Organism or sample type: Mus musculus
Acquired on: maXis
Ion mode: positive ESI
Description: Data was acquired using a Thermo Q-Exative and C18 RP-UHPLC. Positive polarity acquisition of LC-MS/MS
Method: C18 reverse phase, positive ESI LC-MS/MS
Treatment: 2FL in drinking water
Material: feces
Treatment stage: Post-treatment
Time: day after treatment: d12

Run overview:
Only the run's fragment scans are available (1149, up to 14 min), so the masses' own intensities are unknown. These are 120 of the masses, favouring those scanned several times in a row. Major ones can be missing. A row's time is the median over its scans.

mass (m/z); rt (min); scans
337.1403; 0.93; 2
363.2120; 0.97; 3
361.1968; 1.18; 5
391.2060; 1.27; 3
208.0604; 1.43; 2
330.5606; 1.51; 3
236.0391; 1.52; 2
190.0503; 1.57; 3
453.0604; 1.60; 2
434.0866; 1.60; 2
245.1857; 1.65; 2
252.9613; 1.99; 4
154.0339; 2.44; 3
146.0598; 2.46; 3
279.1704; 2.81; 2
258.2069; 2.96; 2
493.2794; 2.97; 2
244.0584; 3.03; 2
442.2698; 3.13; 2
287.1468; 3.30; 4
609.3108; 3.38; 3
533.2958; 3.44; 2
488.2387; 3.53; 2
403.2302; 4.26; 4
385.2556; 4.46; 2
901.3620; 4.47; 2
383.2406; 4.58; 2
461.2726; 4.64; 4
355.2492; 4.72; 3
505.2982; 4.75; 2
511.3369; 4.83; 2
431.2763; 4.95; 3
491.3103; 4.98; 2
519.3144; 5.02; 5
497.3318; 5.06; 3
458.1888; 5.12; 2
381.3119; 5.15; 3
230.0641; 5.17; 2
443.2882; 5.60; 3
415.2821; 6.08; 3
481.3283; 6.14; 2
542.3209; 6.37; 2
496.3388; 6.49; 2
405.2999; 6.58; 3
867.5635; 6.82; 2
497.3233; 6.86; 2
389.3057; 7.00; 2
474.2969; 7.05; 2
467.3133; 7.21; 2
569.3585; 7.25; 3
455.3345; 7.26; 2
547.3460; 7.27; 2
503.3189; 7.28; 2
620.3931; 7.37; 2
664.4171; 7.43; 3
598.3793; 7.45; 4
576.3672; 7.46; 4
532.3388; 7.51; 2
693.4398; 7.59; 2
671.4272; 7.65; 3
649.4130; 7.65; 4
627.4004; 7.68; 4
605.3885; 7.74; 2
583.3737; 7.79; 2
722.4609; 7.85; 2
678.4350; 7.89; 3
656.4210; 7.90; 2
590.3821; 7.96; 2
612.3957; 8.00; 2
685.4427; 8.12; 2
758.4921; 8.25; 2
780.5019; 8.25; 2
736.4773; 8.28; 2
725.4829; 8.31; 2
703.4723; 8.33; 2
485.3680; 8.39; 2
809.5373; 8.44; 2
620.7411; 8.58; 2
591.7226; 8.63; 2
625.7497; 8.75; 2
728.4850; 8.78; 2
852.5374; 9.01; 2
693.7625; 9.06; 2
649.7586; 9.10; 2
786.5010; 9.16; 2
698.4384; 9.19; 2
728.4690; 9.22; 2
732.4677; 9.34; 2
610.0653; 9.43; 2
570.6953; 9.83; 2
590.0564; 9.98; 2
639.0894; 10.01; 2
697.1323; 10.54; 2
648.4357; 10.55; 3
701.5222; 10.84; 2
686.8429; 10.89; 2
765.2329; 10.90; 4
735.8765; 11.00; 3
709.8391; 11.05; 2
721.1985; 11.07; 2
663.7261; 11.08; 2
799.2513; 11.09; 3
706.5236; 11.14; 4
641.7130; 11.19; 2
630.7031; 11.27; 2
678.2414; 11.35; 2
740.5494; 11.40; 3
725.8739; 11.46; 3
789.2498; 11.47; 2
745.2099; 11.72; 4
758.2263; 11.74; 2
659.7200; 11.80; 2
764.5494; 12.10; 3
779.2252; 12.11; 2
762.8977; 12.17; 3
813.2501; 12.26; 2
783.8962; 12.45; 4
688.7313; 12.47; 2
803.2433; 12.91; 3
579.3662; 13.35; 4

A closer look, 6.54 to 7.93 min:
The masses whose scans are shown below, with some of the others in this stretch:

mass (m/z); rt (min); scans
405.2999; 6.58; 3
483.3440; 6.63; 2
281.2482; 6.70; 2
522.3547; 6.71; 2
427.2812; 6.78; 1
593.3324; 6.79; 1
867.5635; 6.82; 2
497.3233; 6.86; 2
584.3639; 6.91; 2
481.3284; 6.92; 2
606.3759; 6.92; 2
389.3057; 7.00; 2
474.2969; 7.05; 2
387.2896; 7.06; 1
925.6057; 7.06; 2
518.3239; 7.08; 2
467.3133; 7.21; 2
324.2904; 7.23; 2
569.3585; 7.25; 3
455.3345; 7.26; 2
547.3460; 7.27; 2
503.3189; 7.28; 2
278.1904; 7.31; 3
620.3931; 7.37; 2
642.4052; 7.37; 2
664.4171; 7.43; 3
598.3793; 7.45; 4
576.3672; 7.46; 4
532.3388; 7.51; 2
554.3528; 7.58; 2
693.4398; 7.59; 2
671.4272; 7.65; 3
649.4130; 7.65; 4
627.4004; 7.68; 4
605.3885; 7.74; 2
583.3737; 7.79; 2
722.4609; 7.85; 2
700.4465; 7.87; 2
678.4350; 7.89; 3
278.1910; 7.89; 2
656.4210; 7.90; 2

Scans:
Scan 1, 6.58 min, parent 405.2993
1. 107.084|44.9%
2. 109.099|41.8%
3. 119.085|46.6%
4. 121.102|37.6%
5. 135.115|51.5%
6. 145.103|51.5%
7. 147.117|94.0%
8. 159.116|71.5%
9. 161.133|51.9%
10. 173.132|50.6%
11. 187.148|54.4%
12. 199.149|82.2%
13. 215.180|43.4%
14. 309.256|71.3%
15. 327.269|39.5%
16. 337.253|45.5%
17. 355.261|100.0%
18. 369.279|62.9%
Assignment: Tentative: methyl (3alpha)-3-hydroxy-12-oxocholan-24-oate (C25H40O4, [M+H]+), COC(=O)CCC(C)C1CCC2C3CCC4CC(O)CCC4(C)C3CC(=O)C12C, or a close isomer.
Annotated peaks: 369.279 = C25H37O2+ (2 H2O lost) | 355.261 = C24H35O2+ | 337.253 = C24H33O+ | 327.269 = C23H35O+ (C2H6O3 lost) | 309.256 = C23H33+ | 215.180 = C16H23+ (C9H18O4 lost) | 199.149 = C15H19+ | 187.148 = C14H19+ | 173.132 = C13H17+ | 161.133 = C12H17+ | 159.116 = C12H15+ | 147.117 = C11H15+ | 119.085 = C9H11+

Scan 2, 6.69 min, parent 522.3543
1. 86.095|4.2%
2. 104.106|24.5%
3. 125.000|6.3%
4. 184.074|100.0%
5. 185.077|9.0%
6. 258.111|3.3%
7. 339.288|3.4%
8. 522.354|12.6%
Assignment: LPC 18:1, C26H52NO7P, [M+H]+; lysophosphatidylcholine by its class-specific fragments.
Annotated peaks: 522.354 = C26H53NO7P+ (precursor) | 184.074 = C5H15NO4P+ | 125.000 = C2H6O4P+ | 104.106 = C5H14NO+ | 86.095 = C5H12N+

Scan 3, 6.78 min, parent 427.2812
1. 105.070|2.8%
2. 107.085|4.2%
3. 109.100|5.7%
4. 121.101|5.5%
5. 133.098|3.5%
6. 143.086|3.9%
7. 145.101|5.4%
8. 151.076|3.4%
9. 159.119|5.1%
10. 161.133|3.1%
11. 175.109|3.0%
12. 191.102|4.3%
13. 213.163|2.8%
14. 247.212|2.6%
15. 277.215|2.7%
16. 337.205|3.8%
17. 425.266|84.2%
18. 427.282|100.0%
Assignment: Ion formula C25H40NaO4+; adduct and structure open. Another ion of the same compound would help confirm this.

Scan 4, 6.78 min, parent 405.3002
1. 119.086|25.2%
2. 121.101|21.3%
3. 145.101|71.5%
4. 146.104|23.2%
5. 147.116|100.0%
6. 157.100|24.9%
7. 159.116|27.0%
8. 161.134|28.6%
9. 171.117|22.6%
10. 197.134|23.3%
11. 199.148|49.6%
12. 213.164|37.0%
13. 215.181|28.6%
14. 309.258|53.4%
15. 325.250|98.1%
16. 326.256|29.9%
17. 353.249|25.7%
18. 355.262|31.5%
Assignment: [M+H]+ of C25H40O4; best candidate, uncertain: methyl (3alpha)-3-hydroxy-12-oxocholan-24-oate, COC(=O)CCC(C)C1CCC2C3CCC4CC(O)CCC4(C)C3CC(=O)C12C. Class: Steroids and steroid derivatives.
Annotated peaks: 355.262 = C24H35O2+ | 353.249 = C24H33O2+ | 325.250 = C23H33O+ | 309.258 = C23H33+ | 213.164 = C16H21+ (C9H20O4 lost) | 199.148 = C15H19+ | 197.134 = C15H17+ | 171.117 = C13H15+ | 159.116 = C12H15+ | 157.100 = C12H13+ | 147.116 = C11H15+ | 145.101 = C11H13+ | 121.101 = C9H13+ | 119.086 = C9H11+
Possible structures for C25H40O4 [M+H]+ (probability): methyl (3alpha)-3-hydroxy-12-oxocholan-24-oate, COC(=O)CCC(C)C1CCC2C3CCC4CC(O)CCC4(C)C3CC(=O)C12C: 0.59 | 7b-Hydroxy-3-oxo-5b-cholan-24-oate, COC(=O)CCC(C)C1CCC2C3C(O)CC4CC(=O)CCC4(C)C3CCC12C: 0.07 | COC(=O)CCC(C)C1CCC2C3CCC4CCCCC4(C)C3C(O)C(=O)C12C: 0.07 | COC1CCC2(C)C(CCC3C2CC(=O)C2(C)C(C(C)CCC(=O)O)CCC32)C1: 0.03 | something else: 0.24

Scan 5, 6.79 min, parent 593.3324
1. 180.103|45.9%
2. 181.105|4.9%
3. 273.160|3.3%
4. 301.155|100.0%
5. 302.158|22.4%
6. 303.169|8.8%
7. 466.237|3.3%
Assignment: C33H45N4O6+; most likely C33H44N4O6 as [M+H]+. No structure assigned.
Annotated peaks: 303.169 = C17H23N2O3+ | 301.155 = C17H21N2O3+ | 180.103 = C10H14NO2+
Possible structures for C33H44N4O6 [M+H]+ (probability): Urobilinogen, CCC1=C(C)C(Cc2[nH]c(Cc3[nH]c(CC4NC(=O)C(C)=C4CC)c(C)c3CCC(=O)O)c(CCC(=O)O)c2C)NC1=O: 0.45 | something else: 0.55

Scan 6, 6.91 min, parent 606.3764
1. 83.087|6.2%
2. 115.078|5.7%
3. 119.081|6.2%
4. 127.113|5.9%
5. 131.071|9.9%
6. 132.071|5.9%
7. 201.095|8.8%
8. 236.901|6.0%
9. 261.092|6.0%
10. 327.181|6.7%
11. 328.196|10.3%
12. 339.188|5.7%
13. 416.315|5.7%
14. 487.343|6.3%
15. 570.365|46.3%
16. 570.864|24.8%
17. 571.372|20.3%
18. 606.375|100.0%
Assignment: Small ions: 131.071 C6H11O3+, 127.113 C8H15O+, 119.081 C4H11N2O2+.

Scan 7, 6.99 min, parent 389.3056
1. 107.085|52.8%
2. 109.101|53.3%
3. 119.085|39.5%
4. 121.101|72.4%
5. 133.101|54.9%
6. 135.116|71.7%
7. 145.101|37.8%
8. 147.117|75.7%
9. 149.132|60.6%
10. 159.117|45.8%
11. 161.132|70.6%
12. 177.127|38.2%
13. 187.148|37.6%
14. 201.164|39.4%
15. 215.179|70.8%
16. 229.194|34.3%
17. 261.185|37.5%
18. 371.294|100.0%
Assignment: Ion formula C25H41O3+; adduct and structure open. Class: Steroids and steroid derivatives.
Annotated peaks: 371.294 = C25H39O2+ (H2O lost) | 261.185 = C17H25O2+ (C8H16O lost) | 229.194 = C17H25+ (C8H16O3 lost) | 215.179 = C16H23+ (C9H18O3 lost) | 201.164 = C15H21+ (C10H20O3 lost) | 187.148 = C14H19+ | 177.127 = C12H17O+ | 161.132 = C12H17+ | 159.117 = C12H15+ | 149.132 = C11H17+ | 147.117 = C11H15+ | 145.101 = C11H13+ | 135.116 = C10H15+ | 133.101 = C10H13+ | 121.101 = C9H13+ | 119.085 = C9H11+ | 109.101 = C8H13+ | 107.085 = C8H11+
Possible structures for C25H42O4 [M+H-H2O]+ (probability): Methyl Deoxycholate, COC(=O)CCC(C)C1CCC2C3CCC4CC(O)CCC4(C)C3CC(O)C12C: 0.23 | COC1CCC2(C)C(CCC3C2CC(O)C2(C)C(C(C)CCC(=O)O)CCC32)C1: 0.03 | something else: 0.74

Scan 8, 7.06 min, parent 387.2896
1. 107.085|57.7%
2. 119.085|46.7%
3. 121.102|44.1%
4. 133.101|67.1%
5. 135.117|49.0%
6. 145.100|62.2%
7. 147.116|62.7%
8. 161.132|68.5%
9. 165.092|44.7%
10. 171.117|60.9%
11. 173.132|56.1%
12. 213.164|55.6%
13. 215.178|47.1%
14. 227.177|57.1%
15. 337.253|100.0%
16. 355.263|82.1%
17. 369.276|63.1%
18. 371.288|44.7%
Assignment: Ion formula C25H39O3+; adduct and structure open. Class: Steroids and steroid derivatives.
Annotated peaks: 369.276 = C25H37O2+ (H2O lost) | 355.263 = C24H35O2+ (CH4O lost) | 337.253 = C24H33O+ | 215.178 = C16H23+ (C9H16O3 lost) | 213.164 = C16H21+ (C9H18O3 lost) | 173.132 = C13H17+ | 171.117 = C13H15+ | 165.092 = C10H13O2+ | 161.132 = C12H17+ | 147.116 = C11H15+ | 145.100 = C11H13+ | 135.117 = C10H15+ | 133.101 = C10H13+ | 121.102 = C9H13+ | 119.085 = C9H11+ | 107.085 = C8H11+

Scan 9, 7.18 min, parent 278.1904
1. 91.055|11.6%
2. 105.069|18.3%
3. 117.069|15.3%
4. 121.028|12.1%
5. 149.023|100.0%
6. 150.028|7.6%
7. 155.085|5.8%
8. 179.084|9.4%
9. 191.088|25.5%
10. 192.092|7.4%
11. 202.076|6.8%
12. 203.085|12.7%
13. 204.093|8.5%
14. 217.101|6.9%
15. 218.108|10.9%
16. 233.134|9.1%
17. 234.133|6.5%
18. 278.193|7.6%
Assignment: Ion formula C20H24N+; adduct and structure open. This scan alone may not settle the call. Some main peaks are unassigned, so the spectrum may be mixed.

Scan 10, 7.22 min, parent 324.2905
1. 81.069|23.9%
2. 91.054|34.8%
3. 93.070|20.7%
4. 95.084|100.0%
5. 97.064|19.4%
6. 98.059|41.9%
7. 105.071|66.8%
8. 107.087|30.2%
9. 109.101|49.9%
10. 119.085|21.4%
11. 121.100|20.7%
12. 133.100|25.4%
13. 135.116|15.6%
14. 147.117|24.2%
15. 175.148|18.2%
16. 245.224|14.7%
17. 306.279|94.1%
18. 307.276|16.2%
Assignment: Ion formula C20H38NO2+; adduct and structure open.
Annotated peaks: 306.279 = C20H36NO+ (H2O lost) | 175.148 = C13H19+ | 147.117 = C11H15+ | 135.116 = C10H15+ (C10H23NO2 lost) | 121.100 = C9H13+ | 119.085 = C9H11+ | 109.101 = C8H13+ | 105.071 = C8H9+ | 98.059 = C5H8NO+ | 97.064 = C6H9O+ | 93.070 = C7H9+ | 91.054 = C7H7+ | 81.069 = C6H9+

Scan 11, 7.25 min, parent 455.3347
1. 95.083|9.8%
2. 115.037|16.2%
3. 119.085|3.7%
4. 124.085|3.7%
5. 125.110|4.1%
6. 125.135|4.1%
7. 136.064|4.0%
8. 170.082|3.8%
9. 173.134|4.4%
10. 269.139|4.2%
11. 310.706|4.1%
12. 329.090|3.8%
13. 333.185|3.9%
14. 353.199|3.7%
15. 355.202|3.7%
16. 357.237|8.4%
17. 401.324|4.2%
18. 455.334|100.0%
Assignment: Best ion formula, uncertain: C24H48NaO6+.

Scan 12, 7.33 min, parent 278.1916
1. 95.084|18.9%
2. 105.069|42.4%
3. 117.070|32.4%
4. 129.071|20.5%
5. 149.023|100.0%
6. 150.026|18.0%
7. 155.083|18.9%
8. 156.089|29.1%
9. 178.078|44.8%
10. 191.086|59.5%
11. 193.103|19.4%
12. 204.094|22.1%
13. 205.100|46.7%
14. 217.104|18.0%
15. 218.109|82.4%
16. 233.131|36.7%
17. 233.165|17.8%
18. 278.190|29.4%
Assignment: Ion formula C20H24N+; adduct and structure open. Some main peaks are unassigned, so the spectrum may be mixed.

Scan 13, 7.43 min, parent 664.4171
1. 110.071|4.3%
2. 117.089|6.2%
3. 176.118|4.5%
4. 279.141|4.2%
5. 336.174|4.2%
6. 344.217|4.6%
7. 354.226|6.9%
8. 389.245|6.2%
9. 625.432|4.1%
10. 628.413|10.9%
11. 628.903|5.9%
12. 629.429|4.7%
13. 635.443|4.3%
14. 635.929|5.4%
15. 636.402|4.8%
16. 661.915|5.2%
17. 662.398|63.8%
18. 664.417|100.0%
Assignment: Small ions: 110.071 C5H8N3+.

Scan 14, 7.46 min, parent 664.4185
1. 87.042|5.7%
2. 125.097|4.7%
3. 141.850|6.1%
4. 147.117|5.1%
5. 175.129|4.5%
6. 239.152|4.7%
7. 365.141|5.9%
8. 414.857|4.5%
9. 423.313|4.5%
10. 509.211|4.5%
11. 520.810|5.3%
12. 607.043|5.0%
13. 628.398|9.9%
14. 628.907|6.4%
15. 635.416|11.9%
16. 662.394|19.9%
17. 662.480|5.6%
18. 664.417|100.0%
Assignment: Mass differences fit 2 H2O to 628.398. Small ions: 147.117 C11H15+, 125.097 C8H13O+.

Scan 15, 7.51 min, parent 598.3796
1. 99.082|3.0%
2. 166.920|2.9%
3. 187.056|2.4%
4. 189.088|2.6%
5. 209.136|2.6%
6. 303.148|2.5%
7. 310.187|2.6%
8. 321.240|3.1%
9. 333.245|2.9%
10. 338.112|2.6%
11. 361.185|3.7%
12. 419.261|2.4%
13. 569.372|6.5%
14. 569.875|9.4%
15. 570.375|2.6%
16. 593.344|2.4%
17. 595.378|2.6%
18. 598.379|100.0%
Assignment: Unknown.

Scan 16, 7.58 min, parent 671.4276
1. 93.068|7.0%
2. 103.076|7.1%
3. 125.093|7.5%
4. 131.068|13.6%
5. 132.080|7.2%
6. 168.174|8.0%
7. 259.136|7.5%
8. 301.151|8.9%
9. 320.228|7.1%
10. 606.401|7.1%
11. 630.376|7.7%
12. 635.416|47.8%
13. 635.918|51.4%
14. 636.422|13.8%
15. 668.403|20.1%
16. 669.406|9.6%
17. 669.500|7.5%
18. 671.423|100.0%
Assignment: Small ions: 168.174 C11H22N+, 132.080 C9H10N+, 103.076 C5H11O2+.

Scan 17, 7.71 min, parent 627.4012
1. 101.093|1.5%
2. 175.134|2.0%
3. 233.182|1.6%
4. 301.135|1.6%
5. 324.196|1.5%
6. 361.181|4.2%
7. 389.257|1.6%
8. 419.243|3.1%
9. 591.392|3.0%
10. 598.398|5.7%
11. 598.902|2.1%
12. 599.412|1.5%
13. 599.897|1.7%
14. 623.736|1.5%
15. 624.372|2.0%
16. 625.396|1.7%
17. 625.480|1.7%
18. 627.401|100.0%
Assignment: Not annotated.

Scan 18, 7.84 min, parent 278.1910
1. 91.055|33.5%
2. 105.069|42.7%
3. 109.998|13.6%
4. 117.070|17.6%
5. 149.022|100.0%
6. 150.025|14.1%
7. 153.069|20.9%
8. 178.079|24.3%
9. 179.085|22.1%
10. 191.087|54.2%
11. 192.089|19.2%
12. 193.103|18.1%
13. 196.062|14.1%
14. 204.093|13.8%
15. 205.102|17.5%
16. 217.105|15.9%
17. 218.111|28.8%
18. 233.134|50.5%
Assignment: Ion formula C20H24N+; adduct and structure open. This scan alone may not settle the call.

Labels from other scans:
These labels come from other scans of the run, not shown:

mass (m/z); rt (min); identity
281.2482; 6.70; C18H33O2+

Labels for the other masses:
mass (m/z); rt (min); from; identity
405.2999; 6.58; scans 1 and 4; tentatively methyl (3alpha)-3-hydroxy-12-oxocholan-24-oate or an isomer, C25H40O4 [M+H]+
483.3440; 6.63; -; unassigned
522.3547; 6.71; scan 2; LPC 18:1, C26H52NO7P [M+H]+
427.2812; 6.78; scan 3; probably C25H40NaO4+
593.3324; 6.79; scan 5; probably C33H44N4O6 [M+H]+
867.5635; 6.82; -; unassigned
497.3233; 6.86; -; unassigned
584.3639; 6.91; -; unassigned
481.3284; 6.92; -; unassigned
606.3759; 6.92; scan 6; unassigned
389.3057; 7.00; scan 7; C25H41O3+
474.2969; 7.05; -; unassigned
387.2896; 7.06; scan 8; C25H39O3+
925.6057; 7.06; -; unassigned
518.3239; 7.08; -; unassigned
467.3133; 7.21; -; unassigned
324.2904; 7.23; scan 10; C20H38NO2+
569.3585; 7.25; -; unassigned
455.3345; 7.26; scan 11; tentatively C24H48NaO6+
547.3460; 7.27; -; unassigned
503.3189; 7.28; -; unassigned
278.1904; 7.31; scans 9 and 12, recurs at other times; probably C20H24N+ (the spectrum may be mixed) (perhaps background, or a peak's tail)
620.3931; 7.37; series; likely an ethoxylated polymer, in a series 44.026 Da apart in neutral mass
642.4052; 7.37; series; likely an ethoxylated polymer, in a series 44.026 Da apart in neutral mass
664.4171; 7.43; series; likely an ethoxylated polymer, in a series 44.026 Da apart in neutral mass
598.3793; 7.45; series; likely an ethoxylated polymer, in a series 44.026 Da apart in neutral mass
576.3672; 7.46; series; likely an ethoxylated polymer, in a series 44.026 Da apart in neutral mass
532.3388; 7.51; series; likely an ethoxylated polymer, in a series 44.026 Da apart in neutral mass
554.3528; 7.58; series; likely an ethoxylated polymer, in a series 44.026 Da apart in neutral mass
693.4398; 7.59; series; likely an ethoxylated polymer, in a series 44.026 Da apart in neutral mass
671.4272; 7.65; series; likely an ethoxylated polymer, in a series 44.026 Da apart in neutral mass
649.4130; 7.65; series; likely an ethoxylated polymer, in a series 44.026 Da apart in neutral mass
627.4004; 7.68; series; likely an ethoxylated polymer, in a series 44.026 Da apart in neutral mass
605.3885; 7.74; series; likely an ethoxylated polymer, in a series 44.026 Da apart in neutral mass
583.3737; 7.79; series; likely an ethoxylated polymer, in a series 44.026 Da apart in neutral mass
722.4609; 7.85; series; likely an ethoxylated polymer, in a series 44.026 Da apart in neutral mass
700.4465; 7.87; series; likely an ethoxylated polymer, in a series 44.026 Da apart in neutral mass
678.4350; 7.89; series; likely an ethoxylated polymer, in a series 44.026 Da apart in neutral mass
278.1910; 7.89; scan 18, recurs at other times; probably C20H24N+ (perhaps background, or a peak's tail)
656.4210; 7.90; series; likely an ethoxylated polymer, in a series 44.026 Da apart in neutral mass